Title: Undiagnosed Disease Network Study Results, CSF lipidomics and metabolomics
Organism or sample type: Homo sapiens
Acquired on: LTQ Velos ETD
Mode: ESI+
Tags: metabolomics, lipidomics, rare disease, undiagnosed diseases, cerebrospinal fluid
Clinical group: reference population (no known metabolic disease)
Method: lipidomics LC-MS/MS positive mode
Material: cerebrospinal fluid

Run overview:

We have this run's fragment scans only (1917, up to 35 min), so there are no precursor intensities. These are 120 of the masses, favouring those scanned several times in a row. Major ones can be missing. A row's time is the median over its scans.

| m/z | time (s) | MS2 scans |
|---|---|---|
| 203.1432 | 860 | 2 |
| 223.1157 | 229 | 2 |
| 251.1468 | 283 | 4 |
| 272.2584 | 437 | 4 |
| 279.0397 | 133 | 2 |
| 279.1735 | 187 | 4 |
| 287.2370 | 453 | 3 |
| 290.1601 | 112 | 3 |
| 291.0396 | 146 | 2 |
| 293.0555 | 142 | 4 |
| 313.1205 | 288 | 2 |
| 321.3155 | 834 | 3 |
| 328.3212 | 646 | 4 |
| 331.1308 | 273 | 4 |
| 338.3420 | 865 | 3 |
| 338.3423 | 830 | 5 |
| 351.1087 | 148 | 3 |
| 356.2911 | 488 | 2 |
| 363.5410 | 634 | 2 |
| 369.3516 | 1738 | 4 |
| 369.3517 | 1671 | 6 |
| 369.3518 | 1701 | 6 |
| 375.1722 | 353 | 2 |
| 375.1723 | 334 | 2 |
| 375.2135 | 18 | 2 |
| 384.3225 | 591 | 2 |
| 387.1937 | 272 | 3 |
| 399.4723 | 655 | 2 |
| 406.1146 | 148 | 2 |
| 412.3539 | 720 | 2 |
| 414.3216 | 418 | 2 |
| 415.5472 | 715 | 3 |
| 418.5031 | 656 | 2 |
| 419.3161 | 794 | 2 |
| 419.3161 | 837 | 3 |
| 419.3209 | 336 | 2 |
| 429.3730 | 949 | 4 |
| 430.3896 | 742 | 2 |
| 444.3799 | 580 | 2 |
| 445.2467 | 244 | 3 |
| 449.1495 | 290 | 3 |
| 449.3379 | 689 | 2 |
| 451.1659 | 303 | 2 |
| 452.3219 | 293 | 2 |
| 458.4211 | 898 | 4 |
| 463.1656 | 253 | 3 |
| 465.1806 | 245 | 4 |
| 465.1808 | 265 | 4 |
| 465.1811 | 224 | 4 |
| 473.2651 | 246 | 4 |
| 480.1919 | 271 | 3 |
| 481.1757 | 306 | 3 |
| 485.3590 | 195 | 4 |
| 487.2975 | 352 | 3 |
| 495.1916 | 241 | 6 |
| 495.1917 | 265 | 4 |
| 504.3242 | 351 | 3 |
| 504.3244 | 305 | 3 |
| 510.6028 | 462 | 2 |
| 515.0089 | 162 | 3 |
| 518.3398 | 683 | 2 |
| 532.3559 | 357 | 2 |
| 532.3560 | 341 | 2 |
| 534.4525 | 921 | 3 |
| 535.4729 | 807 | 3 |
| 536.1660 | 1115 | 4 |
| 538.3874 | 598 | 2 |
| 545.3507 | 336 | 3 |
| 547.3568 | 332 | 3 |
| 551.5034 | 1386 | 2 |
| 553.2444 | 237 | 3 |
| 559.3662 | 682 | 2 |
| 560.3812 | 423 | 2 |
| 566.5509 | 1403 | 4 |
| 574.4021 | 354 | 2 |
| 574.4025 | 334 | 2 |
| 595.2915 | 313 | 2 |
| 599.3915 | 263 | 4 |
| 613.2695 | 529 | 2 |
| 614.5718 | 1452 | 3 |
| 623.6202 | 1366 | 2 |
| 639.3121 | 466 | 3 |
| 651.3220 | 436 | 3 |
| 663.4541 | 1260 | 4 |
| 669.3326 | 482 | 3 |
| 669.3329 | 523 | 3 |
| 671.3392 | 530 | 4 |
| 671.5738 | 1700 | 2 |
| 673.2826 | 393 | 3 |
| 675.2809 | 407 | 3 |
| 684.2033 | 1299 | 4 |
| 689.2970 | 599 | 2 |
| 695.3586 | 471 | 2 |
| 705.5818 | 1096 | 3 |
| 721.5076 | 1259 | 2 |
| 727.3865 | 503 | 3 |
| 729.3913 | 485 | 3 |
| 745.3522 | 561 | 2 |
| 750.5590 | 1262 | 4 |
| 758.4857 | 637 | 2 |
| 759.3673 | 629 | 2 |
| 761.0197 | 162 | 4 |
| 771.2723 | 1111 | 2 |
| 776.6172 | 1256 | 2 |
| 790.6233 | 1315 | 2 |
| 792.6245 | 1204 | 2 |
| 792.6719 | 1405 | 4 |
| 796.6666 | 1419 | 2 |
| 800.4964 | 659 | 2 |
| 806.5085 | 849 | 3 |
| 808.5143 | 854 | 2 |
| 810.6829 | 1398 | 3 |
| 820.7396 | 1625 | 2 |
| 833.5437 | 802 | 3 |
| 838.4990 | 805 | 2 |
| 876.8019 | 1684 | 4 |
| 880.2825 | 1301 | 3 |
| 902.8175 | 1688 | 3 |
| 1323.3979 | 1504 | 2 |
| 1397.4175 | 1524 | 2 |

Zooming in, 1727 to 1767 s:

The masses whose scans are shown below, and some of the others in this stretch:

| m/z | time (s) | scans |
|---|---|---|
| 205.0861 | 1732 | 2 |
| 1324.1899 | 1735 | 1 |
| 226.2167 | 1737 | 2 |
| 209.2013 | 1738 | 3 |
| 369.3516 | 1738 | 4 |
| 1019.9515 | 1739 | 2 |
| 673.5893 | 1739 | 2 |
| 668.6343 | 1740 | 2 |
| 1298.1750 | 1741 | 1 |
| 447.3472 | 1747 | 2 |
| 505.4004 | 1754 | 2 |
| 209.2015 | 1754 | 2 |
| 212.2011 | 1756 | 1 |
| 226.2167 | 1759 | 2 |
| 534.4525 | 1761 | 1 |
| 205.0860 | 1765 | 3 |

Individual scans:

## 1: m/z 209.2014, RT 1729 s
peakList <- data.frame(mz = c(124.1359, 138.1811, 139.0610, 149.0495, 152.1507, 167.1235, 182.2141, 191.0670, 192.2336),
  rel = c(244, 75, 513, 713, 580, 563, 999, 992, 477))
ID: The ion is C13H25N2+. A better scan would help confirm this.

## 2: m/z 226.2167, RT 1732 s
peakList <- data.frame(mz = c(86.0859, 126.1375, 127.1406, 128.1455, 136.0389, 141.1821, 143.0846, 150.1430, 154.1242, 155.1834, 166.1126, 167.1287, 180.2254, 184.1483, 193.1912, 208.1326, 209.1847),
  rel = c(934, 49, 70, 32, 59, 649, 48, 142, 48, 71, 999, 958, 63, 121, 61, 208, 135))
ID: Tentative composition C14H28NO+. A better scan would help confirm this.

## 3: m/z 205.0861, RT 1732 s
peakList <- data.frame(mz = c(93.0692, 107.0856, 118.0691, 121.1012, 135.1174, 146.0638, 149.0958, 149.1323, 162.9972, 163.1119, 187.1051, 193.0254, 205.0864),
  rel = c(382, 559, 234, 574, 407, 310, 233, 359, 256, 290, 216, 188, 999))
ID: Tentative composition C12H13O3+.

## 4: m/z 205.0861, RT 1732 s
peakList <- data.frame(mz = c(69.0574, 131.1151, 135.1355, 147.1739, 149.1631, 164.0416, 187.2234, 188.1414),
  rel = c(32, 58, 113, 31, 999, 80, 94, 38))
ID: The ion is C12H13O3+. A better scan would help confirm this. Much of the strong signal is not assigned to this ion.

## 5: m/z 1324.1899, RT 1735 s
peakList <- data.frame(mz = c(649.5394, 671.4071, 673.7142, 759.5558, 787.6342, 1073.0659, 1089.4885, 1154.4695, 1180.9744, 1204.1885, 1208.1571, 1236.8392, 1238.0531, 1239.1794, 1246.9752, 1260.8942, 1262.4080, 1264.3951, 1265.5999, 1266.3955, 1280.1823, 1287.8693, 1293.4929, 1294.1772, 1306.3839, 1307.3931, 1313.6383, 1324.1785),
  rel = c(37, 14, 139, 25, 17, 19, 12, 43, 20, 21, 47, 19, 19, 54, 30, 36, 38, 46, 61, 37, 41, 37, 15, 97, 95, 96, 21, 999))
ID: The ion is C90H156NaO4+. This ion alone may not settle the call.

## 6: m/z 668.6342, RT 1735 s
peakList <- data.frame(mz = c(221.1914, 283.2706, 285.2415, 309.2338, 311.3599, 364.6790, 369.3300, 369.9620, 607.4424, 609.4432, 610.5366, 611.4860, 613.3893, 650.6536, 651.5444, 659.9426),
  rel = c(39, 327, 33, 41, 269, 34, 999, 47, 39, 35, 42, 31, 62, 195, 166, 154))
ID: The ion is C45H82NO2+. A better scan would help confirm this. Much of the strong signal is not assigned to this ion.

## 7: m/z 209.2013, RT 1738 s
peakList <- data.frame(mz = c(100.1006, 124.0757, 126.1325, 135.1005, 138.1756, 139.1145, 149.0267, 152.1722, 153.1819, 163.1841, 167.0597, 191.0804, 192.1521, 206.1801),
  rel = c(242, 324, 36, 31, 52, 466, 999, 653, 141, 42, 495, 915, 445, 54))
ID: The ion is C13H25N2+. A better scan would help confirm this.

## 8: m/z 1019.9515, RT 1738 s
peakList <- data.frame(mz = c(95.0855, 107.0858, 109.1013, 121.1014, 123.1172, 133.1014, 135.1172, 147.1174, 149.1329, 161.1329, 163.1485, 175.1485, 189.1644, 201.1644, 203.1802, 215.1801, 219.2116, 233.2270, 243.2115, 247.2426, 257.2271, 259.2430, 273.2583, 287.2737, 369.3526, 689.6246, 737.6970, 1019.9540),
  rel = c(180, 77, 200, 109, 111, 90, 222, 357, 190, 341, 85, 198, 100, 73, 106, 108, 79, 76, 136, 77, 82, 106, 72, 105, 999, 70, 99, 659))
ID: Low-mass fragments fit 163.1485 C12H19+, 161.1329 C12H17+, 149.1329 C11H17+, 147.1174 C11H15+, 135.1172 C10H15+, 133.1014 C10H13+, 123.1172 C9H15+, 121.1014 C9H13+, 109.1013 C8H13+, 107.0858 C8H11+, 95.0855 C7H11+.

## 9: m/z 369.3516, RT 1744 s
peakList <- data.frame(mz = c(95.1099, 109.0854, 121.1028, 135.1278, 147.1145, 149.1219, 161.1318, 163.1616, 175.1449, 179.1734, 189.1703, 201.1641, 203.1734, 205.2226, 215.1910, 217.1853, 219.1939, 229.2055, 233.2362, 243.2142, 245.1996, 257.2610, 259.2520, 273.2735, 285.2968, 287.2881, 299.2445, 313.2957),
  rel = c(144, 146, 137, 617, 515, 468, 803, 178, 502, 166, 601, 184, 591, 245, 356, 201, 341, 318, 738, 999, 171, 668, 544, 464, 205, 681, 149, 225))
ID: Tentative composition C27H45+. A better scan would help confirm this. Much of the strong signal is not assigned to this ion.

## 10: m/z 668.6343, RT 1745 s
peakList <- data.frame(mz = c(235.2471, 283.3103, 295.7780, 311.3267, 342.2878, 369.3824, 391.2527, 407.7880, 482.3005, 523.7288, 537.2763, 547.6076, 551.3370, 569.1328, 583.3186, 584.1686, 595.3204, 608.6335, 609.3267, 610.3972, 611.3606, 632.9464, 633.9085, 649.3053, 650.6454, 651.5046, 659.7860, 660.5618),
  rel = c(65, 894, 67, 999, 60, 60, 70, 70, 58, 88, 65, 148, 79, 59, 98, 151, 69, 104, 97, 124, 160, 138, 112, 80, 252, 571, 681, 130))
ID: Tentative composition C45H82NO2+. A better scan would help confirm this.

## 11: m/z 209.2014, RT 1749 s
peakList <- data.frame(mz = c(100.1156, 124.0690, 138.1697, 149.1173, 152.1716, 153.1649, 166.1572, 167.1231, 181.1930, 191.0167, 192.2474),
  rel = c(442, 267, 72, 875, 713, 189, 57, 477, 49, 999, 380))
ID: The ion is C13H25N2+. A better scan would help confirm this.

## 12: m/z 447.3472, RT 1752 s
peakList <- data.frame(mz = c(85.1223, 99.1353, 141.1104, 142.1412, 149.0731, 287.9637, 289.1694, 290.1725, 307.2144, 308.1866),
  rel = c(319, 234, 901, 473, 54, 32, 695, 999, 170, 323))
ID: Tentative composition C28H47O4+. A better scan would help confirm this. Much of the strong signal is not assigned to this ion.

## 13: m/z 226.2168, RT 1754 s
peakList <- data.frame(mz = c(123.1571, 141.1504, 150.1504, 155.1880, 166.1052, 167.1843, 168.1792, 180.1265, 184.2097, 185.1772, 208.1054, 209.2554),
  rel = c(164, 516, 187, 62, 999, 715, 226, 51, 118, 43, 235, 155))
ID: Tentative composition C14H28NO+. A better scan would help confirm this.

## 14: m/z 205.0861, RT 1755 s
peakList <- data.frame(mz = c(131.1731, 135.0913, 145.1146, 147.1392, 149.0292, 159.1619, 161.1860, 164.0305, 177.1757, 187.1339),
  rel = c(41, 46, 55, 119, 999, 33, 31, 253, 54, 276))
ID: Tentative composition C12H13O3+. A better scan would help confirm this. Much of the strong signal is not assigned to this ion.

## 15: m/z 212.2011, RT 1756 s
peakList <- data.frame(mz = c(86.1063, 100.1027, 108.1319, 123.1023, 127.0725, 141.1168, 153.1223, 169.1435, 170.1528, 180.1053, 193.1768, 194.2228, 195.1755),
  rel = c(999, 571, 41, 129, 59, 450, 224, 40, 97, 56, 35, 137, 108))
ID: Tentative composition C13H26NO+. Much of the strong signal is not assigned to this ion.

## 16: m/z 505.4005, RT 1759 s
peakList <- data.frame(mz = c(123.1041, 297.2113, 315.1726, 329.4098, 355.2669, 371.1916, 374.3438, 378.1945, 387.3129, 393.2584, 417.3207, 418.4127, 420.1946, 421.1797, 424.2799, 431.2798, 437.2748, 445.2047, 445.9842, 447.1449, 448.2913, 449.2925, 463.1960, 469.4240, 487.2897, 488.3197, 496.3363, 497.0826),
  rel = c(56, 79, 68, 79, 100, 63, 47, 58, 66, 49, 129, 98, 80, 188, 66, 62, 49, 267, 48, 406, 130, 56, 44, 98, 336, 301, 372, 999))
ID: Tentative composition C30H53N2O4+. A better scan would help confirm this.

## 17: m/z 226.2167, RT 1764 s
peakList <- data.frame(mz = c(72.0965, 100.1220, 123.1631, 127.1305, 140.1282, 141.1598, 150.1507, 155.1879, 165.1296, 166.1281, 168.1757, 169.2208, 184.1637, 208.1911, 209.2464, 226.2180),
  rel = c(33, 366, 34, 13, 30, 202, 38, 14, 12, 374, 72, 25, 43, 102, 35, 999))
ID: Tentative composition C14H28NO+. A better scan would help confirm this.

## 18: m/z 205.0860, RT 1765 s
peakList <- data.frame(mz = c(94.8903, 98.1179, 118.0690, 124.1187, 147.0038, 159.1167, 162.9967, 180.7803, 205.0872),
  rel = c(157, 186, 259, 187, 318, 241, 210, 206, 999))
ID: Tentative composition C12H13O3+. A better scan would help confirm this.

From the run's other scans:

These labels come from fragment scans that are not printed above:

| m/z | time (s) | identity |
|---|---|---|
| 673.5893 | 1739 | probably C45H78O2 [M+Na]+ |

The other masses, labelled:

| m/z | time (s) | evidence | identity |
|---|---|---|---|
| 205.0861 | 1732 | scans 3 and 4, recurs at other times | tentatively C12H13O3+ (perhaps background, or a peak's tail) |
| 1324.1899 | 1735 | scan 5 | probably C90H156NaO4+ |
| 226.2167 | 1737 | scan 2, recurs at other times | tentatively C14H28NO+ (perhaps background, or a peak's tail) |
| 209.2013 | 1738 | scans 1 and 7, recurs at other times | probably C13H25N2+ (perhaps background, or a peak's tail) |
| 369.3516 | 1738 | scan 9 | tentatively C27H45+ (the spectrum may be mixed) |
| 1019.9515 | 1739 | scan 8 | no label |
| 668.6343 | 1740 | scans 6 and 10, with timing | probably [M+NH4]+ of the molecule that gives 673.5893 (C45H78O2) |
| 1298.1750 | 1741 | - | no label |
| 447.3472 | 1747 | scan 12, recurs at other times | tentatively C28H47O4+ (the spectrum may be mixed) (perhaps background, or a peak's tail) |
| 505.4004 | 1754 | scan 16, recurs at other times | tentatively C30H53N2O4+ (perhaps background, or a peak's tail) |
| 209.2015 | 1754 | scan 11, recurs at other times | probably C13H25N2+ (perhaps background, or a peak's tail) |
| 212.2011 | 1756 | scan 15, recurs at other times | tentatively C13H26NO+ (the spectrum may be mixed) (perhaps background, or a peak's tail) |
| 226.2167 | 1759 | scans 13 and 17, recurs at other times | tentatively C14H28NO+ (perhaps background, or a peak's tail) |
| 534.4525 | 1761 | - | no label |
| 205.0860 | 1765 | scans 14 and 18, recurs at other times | tentatively C12H13O3+ (the spectrum may be mixed) (perhaps background, or a peak's tail) |

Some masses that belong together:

- At 1739 s, 2 masses probably come from one molecule, C45H78O2: 673.5893 [M+Na]+ and 668.6343 [M+NH4]+.